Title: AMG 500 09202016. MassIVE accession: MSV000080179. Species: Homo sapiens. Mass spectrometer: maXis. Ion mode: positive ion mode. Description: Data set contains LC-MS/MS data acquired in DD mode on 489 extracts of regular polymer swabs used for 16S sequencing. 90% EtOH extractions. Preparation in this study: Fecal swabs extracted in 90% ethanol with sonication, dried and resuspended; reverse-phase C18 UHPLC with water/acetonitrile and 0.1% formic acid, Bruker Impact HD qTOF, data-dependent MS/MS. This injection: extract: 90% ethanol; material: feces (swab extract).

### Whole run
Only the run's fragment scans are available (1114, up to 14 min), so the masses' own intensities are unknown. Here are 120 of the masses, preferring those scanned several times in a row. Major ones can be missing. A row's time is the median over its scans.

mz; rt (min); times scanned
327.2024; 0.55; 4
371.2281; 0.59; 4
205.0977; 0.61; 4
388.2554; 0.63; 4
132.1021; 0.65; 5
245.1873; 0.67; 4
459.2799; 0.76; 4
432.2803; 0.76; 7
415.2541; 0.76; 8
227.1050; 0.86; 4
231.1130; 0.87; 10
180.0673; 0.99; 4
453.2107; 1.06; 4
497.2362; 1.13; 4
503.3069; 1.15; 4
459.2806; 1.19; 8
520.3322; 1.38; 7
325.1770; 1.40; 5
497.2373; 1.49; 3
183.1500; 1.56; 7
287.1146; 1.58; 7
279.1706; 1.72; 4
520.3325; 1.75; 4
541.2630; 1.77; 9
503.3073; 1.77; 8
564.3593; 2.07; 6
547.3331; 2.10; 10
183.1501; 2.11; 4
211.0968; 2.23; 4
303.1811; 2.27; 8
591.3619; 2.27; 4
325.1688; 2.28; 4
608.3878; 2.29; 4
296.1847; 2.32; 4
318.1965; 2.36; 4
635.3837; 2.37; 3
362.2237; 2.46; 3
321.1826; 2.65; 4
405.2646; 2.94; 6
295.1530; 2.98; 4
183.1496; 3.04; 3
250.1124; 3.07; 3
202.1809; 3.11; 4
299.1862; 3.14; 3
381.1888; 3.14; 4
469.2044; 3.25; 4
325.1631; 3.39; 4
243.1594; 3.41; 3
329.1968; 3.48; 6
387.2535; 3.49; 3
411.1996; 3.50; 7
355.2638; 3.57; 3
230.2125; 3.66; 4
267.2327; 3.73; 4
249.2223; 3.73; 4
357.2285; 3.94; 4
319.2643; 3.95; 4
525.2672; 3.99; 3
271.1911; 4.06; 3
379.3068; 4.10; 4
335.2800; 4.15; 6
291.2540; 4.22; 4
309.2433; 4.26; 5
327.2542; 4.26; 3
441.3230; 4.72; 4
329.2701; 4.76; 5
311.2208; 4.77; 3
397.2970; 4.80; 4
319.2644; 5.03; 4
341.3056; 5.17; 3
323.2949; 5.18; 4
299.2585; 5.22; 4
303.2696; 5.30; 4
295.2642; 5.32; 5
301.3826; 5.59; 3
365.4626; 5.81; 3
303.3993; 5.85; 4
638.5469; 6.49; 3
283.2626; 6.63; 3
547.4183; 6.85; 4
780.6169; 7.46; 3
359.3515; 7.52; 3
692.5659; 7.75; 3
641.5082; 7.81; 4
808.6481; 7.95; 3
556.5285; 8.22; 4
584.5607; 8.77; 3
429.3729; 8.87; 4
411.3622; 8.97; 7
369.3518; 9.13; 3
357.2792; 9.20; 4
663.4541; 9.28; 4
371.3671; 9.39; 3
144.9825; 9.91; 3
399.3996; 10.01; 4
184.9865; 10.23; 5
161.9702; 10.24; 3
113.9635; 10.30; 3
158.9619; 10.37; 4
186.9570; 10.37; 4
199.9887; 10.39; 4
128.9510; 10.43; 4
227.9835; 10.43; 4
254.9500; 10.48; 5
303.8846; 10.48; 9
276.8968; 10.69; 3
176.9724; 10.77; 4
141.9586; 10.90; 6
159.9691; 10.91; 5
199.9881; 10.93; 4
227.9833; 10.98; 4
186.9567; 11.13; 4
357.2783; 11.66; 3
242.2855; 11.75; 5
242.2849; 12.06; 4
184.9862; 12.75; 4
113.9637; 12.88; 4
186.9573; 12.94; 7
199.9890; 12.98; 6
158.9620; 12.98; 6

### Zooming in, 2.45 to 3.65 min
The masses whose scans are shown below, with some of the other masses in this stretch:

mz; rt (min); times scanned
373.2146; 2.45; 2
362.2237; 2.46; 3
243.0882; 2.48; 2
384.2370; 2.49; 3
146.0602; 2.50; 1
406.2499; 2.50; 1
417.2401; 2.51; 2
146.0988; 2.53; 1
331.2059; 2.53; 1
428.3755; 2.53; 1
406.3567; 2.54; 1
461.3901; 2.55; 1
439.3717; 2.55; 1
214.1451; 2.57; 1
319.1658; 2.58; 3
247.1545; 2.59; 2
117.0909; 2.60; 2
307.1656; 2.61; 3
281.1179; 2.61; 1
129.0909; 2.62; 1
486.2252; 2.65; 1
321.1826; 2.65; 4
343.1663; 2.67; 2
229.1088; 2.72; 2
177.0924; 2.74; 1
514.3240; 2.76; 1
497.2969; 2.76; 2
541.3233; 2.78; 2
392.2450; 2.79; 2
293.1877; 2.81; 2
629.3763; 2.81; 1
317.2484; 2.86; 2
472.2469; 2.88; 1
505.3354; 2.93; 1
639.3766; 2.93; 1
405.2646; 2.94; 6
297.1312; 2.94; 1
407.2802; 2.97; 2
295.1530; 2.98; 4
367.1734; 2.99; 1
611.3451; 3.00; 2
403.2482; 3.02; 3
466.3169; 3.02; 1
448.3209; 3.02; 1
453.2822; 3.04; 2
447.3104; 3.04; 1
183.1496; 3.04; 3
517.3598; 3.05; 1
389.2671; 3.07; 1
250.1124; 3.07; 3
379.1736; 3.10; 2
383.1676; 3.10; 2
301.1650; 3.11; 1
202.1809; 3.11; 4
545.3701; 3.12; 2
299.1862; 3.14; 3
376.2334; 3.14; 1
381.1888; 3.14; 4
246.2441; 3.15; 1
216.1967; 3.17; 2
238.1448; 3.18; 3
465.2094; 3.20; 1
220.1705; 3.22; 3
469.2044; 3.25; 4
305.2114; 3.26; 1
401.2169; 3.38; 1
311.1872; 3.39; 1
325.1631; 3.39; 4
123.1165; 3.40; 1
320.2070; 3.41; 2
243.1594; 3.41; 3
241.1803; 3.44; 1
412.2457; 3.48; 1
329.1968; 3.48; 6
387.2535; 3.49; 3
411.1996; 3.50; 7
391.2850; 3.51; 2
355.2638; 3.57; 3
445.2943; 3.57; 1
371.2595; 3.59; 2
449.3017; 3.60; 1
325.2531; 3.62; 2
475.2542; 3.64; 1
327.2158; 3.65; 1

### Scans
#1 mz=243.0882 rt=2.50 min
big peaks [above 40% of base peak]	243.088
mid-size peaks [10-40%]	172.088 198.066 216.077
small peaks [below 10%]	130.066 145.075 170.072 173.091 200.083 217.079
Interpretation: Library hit: lumichrome; C12H10N4O2; [M+H]+; Cc1cc2nc3[nH]c(=O)[nH]c(=O)c3nc2cc1C. Class: Pteridines and derivatives.
Peak assignments:
130.066 C9H8N+ (C3H3N3O2 lost)
145.075 C9H9N2+ (C3H2N2O2 lost)
170.072 C10H8N3+ (C2H3NO2 lost)
172.088 C10H10N3+ (C2HNO2 lost)
198.066 C11H8N3O+ (CH3NO lost)
200.083 C11H10N3O+ (HNCO lost)
216.077 C11H10N3O2+ (HCN lost)
243.088 C12H11N4O2+ (precursor)

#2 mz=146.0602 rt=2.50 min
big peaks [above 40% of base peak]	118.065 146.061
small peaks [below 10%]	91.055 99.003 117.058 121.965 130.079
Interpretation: The ion is C9H8NO+. Estimated probability 1.00.
Peak assignments:
91.055 C7H7+ (C2HNO lost)
118.065 C8H8N+ (CO lost)
146.061 C9H8NO+ (precursor)

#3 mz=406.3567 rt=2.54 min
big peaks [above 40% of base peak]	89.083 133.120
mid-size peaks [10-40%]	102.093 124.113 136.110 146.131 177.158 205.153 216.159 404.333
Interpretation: Low-mass fragments fit 124.113 C8H14N+. No confident formula. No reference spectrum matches.

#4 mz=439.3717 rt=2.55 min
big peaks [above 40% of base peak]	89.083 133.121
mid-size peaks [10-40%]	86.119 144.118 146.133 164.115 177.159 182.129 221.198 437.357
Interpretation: Low-mass fragments fit 133.121 C7H17O2+. No confident formula. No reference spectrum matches.

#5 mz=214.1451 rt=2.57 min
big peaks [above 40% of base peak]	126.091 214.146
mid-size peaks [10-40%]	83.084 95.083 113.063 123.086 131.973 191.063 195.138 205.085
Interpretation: The ion is C11H20NO3+. A better scan would help confirm this.

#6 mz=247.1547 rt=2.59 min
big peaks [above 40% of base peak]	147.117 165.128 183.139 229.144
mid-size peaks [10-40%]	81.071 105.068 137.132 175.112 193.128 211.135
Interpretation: The ion is C12H23O5+. Estimated probability 0.98.
Candidates for C12H22O5 [M+H]+, with the chance of each:
3-hydroxydodecanedioic acid, O=C(O)CCCCCCCCC(O)CC(=O)O 0.19
2-hydroxydodecanedioic acid, O=C(O)CCCCCCCCCC(O)C(=O)O 0.07
6-hydroxydodecanedioic acid, O=C(O)CCCCCC(O)CCCCC(=O)O 0.04
not listed 0.70
Peak assignments:
81.071 C6H9+ (C6H14O5 lost)
137.132 C10H17+ (C2H6O5 lost)
147.117 C11H15+
165.128 C11H17O+
175.112 C12H15O+
183.139 C11H19O2+ (CH2O2 + H2O lost)
211.135 C12H19O3+ (2 H2O lost)
229.144 C12H21O4+ (H2O lost)

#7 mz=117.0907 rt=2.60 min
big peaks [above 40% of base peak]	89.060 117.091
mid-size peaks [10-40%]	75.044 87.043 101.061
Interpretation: Ion C6H13O2+, likely [M+H]+ of C6H12O2; structure open. Estimated probability 0.96. Class: Fatty Acyls.
Candidates for C6H12O2 [M+H]+, with the chance of each:
hexanoate, CCCCCC(=O)O 0.37
4-Methylvaleric acid, CC(C)CCC(=O)O 0.07
2-Methylvaleric Acid, CCCC(C)C(=O)O 0.04
2,2-dimethylbutyric acid, CCC(C)(C)C(=O)O 0.03
2-ethylbutyric acid, CCC(CC)C(=O)O 0.03
not listed 0.46
Peak assignments:
75.044 C3H7O2+ (C3H6 lost)
87.043 C4H7O2+ (C2H6 lost)
89.060 C4H9O2+ (C2H4 lost)
101.061 C5H9O2+ (CH4 lost)
117.091 C6H13O2+ (precursor)

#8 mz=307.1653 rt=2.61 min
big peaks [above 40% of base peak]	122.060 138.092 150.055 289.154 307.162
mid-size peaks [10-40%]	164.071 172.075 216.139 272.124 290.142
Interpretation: Ion C16H23N2O4+, likely [M+H]+ of C16H22N2O4; structure open. Estimated probability 0.72.
Peak assignments:
122.060 C7H8NO+ (C9H15NO3 lost)
138.092 C8H12NO+ (C8H11NO3 lost)
150.055 C8H8NO2+ (C8H15NO2 lost)
164.071 C9H10NO2+ (C7H13NO2 lost)
172.075 C11H10NO+ (C5H13NO3 lost)
216.139 C14H18NO+ (C2H5NO3 lost)
289.154 C16H21N2O3+ (H2O lost)
307.162 C16H23N2O4+ (precursor)

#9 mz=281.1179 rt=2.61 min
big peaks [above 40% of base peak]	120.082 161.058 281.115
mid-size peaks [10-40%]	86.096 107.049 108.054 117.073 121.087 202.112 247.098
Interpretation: Low-mass fragments fit 86.096 C5H12N+. No confident formula. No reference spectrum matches.

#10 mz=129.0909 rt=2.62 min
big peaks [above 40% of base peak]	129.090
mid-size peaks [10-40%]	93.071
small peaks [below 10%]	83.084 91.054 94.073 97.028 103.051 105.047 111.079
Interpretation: Ion formula probably C7H13O2+. The call may need more than this one scan.

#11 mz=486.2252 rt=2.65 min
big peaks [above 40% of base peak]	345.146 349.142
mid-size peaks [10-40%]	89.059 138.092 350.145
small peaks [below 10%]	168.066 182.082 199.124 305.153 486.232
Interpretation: Low-mass fragments fit 138.092 C8H12NO+, 89.059 C4H9O2+. Tentative formulas, best first: C23H37NO8P+, score 0.26. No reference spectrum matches.

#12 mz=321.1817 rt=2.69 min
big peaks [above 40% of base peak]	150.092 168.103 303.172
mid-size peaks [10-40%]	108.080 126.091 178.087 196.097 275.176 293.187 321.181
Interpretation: Ion C17H25N2O4+, likely [M+H]+ of C17H24N2O4; structure open. Estimated probability 0.90.
Peak assignments:
108.080 C7H10N+
126.091 C7H12NO+ (C10H13NO3 lost)
150.092 C9H12NO+ (C8H13NO3 lost)
168.103 C9H14NO2+ (C8H11NO2 lost)
178.087 C10H12NO2+ (C7H13NO2 lost)
196.097 C10H14NO3+ (C7H11NO lost)
275.176 C16H23N2O2+ (CH2O2 lost)
293.187 C16H25N2O3+ (CO lost)
303.172 C17H23N2O3+ (H2O lost)
321.181 C17H25N2O4+ (precursor)

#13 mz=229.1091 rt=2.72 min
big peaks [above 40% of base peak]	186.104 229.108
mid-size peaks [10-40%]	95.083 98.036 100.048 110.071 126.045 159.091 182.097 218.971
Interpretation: Precursor loses HNCO to 186.104. No confident formula. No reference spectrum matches.

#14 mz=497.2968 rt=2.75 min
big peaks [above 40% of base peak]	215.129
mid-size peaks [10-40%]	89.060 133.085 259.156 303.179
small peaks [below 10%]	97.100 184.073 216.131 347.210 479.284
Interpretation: Ion C23H45O11+, likely [M+H]+ of C23H44O11; structure open. Estimated probability 0.83.
Candidates for C23H44O11 [M+H]+, with the chance of each:
O=C(CCCCCCCC(=O)OCCOCCOCCOCCO)OCCOCCOCCO (in silico) 0.08
O=C(O)CCCCCCCC(=O)OCCOCCOCCOCCOCCOCCOCCO (in silico) 0.05
not listed 0.87
Peak assignments:
89.060 C4H9O2+
133.085 C6H13O3+
215.129 C11H19O4+
259.156 C13H23O5+
303.179 C15H27O6+ (C8H18O5 lost)
347.210 C17H31O7+ (C6H14O4 lost)
479.284 C23H43O10+ (H2O lost)

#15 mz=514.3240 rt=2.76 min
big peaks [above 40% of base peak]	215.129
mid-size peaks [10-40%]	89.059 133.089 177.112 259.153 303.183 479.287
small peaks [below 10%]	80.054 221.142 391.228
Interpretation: Elutes with scan 14, and the two masses fit one molecule, C23H44O11, as [M+H]+ there and [M+NH4]+ here. That would make the ion C23H48NO11+.
Candidates for C23H44O11 [M+NH4]+, with the chance of each:
O=C(O)CCCCCCCC(=O)OCCOCCOCCOCCOCCOCCOCCO (in silico) 0.15
O=C(CCCCCCCC(=O)OCCOCCOCCOCCO)OCCOCCOCCO (in silico) 0.07
not listed 0.78
Peak assignments:
89.059 C4H9O2+
177.112 C8H17O4+
215.129 C11H19O4+
259.153 C13H23O5+
479.287 C23H43O10+ (H2O + NH3 lost)

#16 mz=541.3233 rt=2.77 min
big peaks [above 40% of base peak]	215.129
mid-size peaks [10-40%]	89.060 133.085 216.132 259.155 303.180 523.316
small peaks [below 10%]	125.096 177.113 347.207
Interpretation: Ion C25H49O12+, likely [M+H]+ of C25H48O12; structure open. Estimated probability 0.93.
Candidates for C25H48O12 [M+H]+, with the chance of each:
O=C(CCCCCCCC(=O)OCCOCCOCCOCCO)OCCOCCOCCOCCO (in silico) 0.09
O=C(O)CCCCCCCC(=O)OCCOCCOCCOCCOCCOCCOCCOCCO (in silico) 0.07
not listed 0.84
Peak assignments:
89.060 C4H9O2+
125.096 C8H13O+
133.085 C6H13O3+
177.113 C8H17O4+
215.129 C11H19O4+
259.155 C13H23O5+
303.180 C15H27O6+
347.207 C17H31O7+ (C8H18O5 lost)
523.316 C25H47O11+ (H2O lost)

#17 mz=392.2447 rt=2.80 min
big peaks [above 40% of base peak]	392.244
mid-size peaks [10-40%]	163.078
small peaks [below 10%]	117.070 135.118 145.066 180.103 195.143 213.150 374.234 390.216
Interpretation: Ion formula probably C22H34NO5+. Estimated probability 0.57.
Peak assignments:
117.070 C9H9+
135.118 C10H15+
145.066 C10H9O+
180.103 C10H14NO2+
213.150 C12H21O3+ (C10H13NO2 lost)
374.234 C22H32NO4+ (H2O lost)
392.244 C22H34NO5+ (precursor)

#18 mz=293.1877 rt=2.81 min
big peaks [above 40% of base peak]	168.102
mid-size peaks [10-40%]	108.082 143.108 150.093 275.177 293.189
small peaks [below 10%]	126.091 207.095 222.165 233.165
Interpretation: The ion is C16H25N2O3+. Estimated probability 0.98.
Peak assignments:
108.082 C7H10N+ (C9H15NO3 lost)
126.091 C7H12NO+ (C9H13NO2 lost)
143.108 C8H15O2+ (C8H10N2O lost)
168.102 C9H14NO2+ (C7H11NO lost)
233.165 C14H21N2O+ (C2H4O2 lost)
275.177 C16H23N2O2+ (H2O lost)
293.189 C16H25N2O3+ (precursor)

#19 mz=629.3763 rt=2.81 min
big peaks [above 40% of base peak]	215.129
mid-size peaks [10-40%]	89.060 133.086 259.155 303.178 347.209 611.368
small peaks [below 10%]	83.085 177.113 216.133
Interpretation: Ion C29H57O14+, likely [M+H]+ of C29H56O14; structure open. Estimated probability 0.90.
Candidates for C29H56O14 [M+H]+, with the chance of each:
O=C(O)CCCCCCCC(=O)OCCOCCOCCOCCOCCOCCOCCOCCOCCOCCO (in silico) 0.14
O=C(CCCCCCCC(=O)OCCOCCOCCOCCOCCO)OCCOCCOCCOCCOCCO (in silico) 0.03
O=C(CCCCCCCC(=O)OCCOCCOCCOCCOCCOCCO)OCCOCCOCCOCCO (in silico) 0.03
not listed 0.80
Peak assignments:
83.085 C6H11+
89.060 C4H9O2+
133.086 C6H13O3+
177.113 C8H17O4+
215.129 C11H19O4+
259.155 C13H23O5+
303.178 C15H27O6+
347.209 C17H31O7+
611.368 C29H55O13+ (H2O lost)

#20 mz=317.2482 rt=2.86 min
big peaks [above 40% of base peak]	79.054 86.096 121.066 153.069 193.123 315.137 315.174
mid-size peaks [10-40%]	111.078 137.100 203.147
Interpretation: Low-mass fragments fit 121.066 C8H9O+, 86.096 C5H12N+. No confident formula. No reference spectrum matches.

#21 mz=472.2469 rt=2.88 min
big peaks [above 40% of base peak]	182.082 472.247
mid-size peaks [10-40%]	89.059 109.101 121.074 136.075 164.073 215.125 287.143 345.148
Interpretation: Ion formula probably C23H39NO7P+. The call may need more than this one scan. Estimated probability 0.62.
Peak assignments:
89.059 C4H9O2+
109.101 C8H13+
136.075 C8H10NO+
182.082 C9H12NO3+
287.143 C14H24O4P+ (C9H15NO3 lost)
345.148 C16H26O6P+ (C7H13NO lost)
472.247 C23H39NO7P+ (precursor)

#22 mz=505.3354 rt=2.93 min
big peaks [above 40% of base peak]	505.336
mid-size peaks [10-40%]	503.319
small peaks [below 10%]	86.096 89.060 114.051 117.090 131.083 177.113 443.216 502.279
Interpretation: Ion formula probably C34H41N4+. A better scan would help confirm this.

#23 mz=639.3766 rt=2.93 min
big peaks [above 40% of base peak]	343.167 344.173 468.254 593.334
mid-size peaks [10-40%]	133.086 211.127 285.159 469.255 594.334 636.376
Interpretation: Ion C35H51N4O7+, likely [M+H]+ of C35H50N4O7; structure open. Estimated probability 0.85. Class: Tetrapyrroles and derivatives. A better scan would help confirm this.
Peak assignments:
211.127 C7H19N2O5+
285.159 C17H21N2O2+
593.334 C33H45N4O6+ (C2H6O lost)

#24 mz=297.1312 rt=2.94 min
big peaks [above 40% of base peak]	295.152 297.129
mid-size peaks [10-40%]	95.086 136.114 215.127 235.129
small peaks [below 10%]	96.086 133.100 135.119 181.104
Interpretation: The ion is C13H22NaO6+. A better scan would help confirm this.

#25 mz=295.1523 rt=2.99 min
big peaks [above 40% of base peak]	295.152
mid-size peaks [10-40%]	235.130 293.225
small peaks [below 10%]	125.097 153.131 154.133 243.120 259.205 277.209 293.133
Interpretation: The ion is C14H24NaO5+. A better scan would help confirm this.

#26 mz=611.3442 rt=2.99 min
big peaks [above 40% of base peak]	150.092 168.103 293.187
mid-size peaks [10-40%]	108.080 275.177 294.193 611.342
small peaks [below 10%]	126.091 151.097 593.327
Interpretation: Ion C33H47N4O7+, likely [M+H]+ of C33H46N4O7; structure open. Estimated probability 0.81. Class: Tetrapyrroles and derivatives.
Peak assignments:
108.080 C7H10N+
126.091 C7H12NO+
150.092 C9H12NO+
168.103 C9H14NO2+
275.177 C16H23N2O2+
293.187 C16H25N2O3+
611.342 C33H47N4O7+ (precursor)

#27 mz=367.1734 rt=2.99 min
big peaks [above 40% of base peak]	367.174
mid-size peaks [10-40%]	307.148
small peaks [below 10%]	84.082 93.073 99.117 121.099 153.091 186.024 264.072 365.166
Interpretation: Low-mass fragments fit 99.117 C7H15+, 84.082 C5H10N+. No confident formula. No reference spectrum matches.

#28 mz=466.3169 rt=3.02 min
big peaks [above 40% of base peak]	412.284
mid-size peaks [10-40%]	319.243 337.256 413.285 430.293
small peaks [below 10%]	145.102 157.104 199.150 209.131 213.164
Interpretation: Formula C26H43NO6, ion [M+H]+. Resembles glycocholic acid (OC1CC2CC(O)CCC2(C)C2CC(O)C3(C)C(C(C)CCC(=O)NCC(=O)O)CCC3C12) but not peak for peak; possibly an isomer.
Peak assignments:
145.102 C11H13+
199.150 C15H19+
209.131 C16H17+
213.164 C16H21+
319.243 C24H31+
337.256 C17H37O6+ (C9H7N lost)
412.284 C26H38NO3+ (3 H2O lost)
430.293 C26H40NO4+ (2 H2O lost)

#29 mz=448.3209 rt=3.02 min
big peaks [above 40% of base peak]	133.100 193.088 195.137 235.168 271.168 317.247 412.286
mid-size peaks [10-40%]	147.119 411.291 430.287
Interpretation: No confident formula. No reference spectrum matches.

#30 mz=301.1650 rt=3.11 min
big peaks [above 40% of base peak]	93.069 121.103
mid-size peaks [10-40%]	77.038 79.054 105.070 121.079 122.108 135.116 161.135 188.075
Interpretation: The ion is C15H25O6+. Estimated probability 0.90.
Peak assignments:
77.038 C6H5+
79.054 C6H7+
93.069 C7H9+
105.070 C8H9+ (C7H16O6 lost)
121.103 C9H13+ (C6H12O6 lost)
135.116 C10H15+ (C5H10O6 lost)

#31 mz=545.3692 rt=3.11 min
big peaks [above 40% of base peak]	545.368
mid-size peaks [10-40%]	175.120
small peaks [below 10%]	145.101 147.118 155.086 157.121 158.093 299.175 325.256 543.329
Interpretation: Low-mass fragments fit 155.086 C12H11+, 145.101 C11H13+. Tentative formulas, best first: C30H49N4O5+, score 0.47. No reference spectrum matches.

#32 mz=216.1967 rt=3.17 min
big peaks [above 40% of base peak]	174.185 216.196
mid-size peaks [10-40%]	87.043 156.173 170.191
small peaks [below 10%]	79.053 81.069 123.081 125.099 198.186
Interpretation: Ion C12H26NO2+, likely [M+H]+ of C12H25NO2; structure open. Estimated probability 0.95. Class: Carboxylic acids and derivatives.
Candidates for C12H25NO2 [M+H]+, with the chance of each:
CCCCCCCCN(CCO)C(C)=O (in silico) 0.20
not listed 0.80
Peak assignments:
79.053 C6H7+
81.069 C6H9+
87.043 C4H7O2+ (C8H19N lost)
156.173 C10H22N+ (C2H4O2 lost)
170.191 C11H24N+ (CH2O2 lost)
174.185 C10H24NO+ (C2H2O lost)
198.186 C12H24NO+ (H2O lost)
216.196 C12H26NO2+ (precursor)

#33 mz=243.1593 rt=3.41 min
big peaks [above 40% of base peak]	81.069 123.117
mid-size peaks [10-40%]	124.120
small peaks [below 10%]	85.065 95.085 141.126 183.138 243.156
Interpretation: Ion C13H23O4+, likely [M+H]+ of C13H22O4; structure open. Estimated probability 0.93.
Peak assignments:
81.069 C6H9+ (C7H14O4 lost)
95.085 C7H11+ (C6H12O4 lost)
123.117 C9H15+ (C4H8O4 lost)

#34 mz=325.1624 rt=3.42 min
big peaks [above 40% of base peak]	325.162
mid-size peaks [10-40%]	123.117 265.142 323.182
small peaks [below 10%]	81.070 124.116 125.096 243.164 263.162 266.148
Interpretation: Ion C15H26NaO6+, likely [M+Na]+ of C15H26O6; structure open. Estimated probability 0.95.
Candidates for C15H26O6 [M+Na]+, with the chance of each:
2,2-bis(acetyloxymethyl)heptyl acetate, CCCCCC(COC(C)=O)(COC(C)=O)COC(C)=O 0.08
(3,6-diacetyloxy-2,4-dimethylheptyl) acetate, CC(=O)OCC(C)C(OC(C)=O)C(C)CC(C)OC(C)=O 0.08
not listed 0.84
Peak assignments:
81.070 C6H9+
123.117 C9H15+
125.096 C8H13O+
263.162 C14H24NaO3+ (CH2O3 lost)
265.142 C13H22NaO4+ (C2H4O2 lost)
325.162 C15H26NaO6+ (precursor)

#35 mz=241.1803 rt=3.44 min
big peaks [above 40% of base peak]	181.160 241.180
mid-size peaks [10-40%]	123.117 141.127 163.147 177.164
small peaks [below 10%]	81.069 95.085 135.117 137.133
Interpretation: The ion is C14H25O3+. Estimated probability 0.99.
Peak assignments:
81.069 C6H9+ (C8H16O3 lost)
95.085 C7H11+ (C7H14O3 lost)
123.117 C9H15+ (C5H10O3 lost)
135.117 C10H15+ (C4H10O3 lost)
137.133 C10H17+ (C4H8O3 lost)
141.127 C9H17O+ (C5H8O2 lost)
163.147 C12H19+ (C2H6O3 lost)
177.164 C13H21+ (CH2O2 + H2O lost)
181.160 C12H21O+ (C2H4O2 lost)
241.180 C14H25O3+ (precursor)

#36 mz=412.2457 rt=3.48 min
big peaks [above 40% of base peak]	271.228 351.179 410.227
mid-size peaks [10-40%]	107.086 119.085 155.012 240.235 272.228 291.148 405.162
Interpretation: Level 3: LPE 13:0 | C18H38NO7P | [M+H]+.
Peak assignments:
107.086 C8H11+
119.085 C9H11+
271.228 C16H31O3+ (C2H8NO4P lost)

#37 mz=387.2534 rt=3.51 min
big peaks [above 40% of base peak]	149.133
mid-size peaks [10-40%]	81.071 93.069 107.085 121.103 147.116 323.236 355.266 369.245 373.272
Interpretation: The ion is C24H35O4+. Estimated probability 0.99. Class: Steroids and steroid derivatives.
Peak assignments:
81.071 C6H9+
93.069 C7H9+
107.085 C8H11+
147.116 C11H15+
149.133 C11H17+
323.236 C23H31O+ (CH2O2 + H2O lost)
369.245 C24H33O3+ (H2O lost)

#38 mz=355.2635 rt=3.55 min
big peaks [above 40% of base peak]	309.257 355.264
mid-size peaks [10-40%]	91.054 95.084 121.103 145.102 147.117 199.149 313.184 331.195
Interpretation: The ion is C24H35O2+. Estimated probability 0.90.
Peak assignments:
91.054 C7H7+
95.084 C7H11+
145.102 C11H13+
147.117 C11H15+
199.149 C15H19+ (C9H16O2 lost)
309.257 C23H33+ (CH2O2 lost)

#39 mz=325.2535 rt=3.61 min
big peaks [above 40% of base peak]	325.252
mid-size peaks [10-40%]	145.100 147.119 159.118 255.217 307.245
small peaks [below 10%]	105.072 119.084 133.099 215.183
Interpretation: Ion formula probably C23H33O+. Possibly formed in the source.

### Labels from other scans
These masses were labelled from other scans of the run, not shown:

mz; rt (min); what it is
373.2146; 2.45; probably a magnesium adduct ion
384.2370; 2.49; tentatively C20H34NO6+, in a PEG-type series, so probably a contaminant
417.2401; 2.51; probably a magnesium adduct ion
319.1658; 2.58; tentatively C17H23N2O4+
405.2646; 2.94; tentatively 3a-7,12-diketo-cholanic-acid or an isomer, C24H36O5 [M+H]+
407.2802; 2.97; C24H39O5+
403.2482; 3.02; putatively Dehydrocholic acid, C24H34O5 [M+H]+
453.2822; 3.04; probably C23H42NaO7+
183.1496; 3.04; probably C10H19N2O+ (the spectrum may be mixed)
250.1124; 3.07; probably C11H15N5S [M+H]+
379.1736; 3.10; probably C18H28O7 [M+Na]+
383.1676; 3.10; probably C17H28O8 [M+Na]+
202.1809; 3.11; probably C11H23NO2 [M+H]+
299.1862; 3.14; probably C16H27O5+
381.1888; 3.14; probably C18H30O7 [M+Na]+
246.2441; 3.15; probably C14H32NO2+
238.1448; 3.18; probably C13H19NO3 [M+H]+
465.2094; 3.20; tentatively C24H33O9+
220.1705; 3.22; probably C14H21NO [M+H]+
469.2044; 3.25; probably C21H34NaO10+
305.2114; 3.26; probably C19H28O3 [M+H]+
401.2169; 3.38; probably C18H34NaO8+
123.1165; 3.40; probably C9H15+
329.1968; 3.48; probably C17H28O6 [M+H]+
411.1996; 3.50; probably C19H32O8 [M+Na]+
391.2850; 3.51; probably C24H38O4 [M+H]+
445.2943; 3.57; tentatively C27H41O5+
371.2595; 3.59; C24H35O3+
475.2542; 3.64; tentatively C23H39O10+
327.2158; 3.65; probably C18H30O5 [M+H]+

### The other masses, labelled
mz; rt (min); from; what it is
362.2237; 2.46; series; probably a PEG-type polymer or detergent, one of a series with steps of C2H4O
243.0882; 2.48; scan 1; putatively lumichrome, C12H10N4O2 [M+H]+
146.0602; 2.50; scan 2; C9H8NO+
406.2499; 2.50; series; probably a PEG-type polymer or detergent, one of a series with steps of C2H4O
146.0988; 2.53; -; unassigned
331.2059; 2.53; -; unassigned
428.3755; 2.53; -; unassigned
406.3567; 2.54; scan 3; unassigned
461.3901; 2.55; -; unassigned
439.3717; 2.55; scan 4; unassigned
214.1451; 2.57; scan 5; probably C11H20NO3+
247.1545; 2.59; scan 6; C12H23O5+
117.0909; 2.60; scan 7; probably C6H12O2 [M+H]+
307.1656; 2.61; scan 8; probably C16H22N2O4 [M+H]+
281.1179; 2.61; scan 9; unassigned
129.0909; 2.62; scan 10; tentatively C7H13O2+
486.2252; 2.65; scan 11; unassigned
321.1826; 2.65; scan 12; probably C17H24N2O4 [M+H]+
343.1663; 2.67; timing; probably [M+Na]+ of the molecule that gives 321.1826 (C17H24N2O4)
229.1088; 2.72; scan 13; unassigned
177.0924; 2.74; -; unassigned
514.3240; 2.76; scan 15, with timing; probably [M+NH4]+ of the molecule that gives 497.2969 (C23H44O11)
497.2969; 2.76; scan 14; probably C23H44O11 [M+H]+
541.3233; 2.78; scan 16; probably C25H48O12 [M+H]+
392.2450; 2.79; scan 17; tentatively C22H34NO5+
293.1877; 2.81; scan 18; C16H25N2O3+
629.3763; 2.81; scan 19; probably C29H56O14 [M+H]+
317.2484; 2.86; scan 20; unassigned
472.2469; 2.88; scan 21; tentatively C23H39NO7P+
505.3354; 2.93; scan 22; tentatively C34H41N4+
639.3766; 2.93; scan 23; probably C35H50N4O7 [M+H]+
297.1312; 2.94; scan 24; probably C13H22NaO6+
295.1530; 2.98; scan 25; probably C14H24NaO5+
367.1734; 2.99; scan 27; unassigned
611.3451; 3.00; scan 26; probably C33H46N4O7 [M+H]+
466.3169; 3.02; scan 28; tentatively glycocholic acid or an isomer, C26H43NO6 [M+H]+
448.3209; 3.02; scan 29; unassigned
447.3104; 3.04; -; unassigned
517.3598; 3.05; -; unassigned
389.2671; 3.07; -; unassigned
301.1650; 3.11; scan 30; C15H25O6+
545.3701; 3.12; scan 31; unassigned
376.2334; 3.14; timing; probably [M+NH4]+ of the molecule that gives 381.1888 (C18H30O7)
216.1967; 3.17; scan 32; probably C12H25NO2 [M+H]+
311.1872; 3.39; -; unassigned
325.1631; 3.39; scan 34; probably C15H26O6 [M+Na]+
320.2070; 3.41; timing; probably [M+NH4]+ of the molecule that gives 325.1631 (C15H26O6)
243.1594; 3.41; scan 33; probably C13H22O4 [M+H]+
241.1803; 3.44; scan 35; C14H25O3+
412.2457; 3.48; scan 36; LPE 13:0, C18H38NO7P [M+H]+
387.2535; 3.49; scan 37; C24H35O4+
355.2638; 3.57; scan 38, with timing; probably [M+H-2H2O]+ of the molecule that gives 391.2850 (C24H38O4)
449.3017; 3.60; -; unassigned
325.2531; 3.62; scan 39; tentatively C23H33O+

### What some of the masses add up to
- At 2.65 min, 2 masses probably come from one molecule, C17H24N2O4: 321.1826 [M+H]+ and 343.1663 [M+Na]+.
- At 2.76 min, 2 masses probably come from one molecule, C23H44O11: 497.2969 [M+H]+ and 514.3240 [M+NH4]+.
- At 3.14 min, 2 masses probably come from one molecule, C18H30O7: 381.1888 [M+Na]+ and 376.2334 [M+NH4]+.
- At 3.39 min, 2 masses probably come from one molecule, C15H26O6: 325.1631 [M+Na]+ and 320.2070 [M+NH4]+.
- At 3.51 min, 2 masses probably come from one molecule, C24H38O4: 391.2850 [M+H]+ and 355.2638 [M+H-2H2O]+.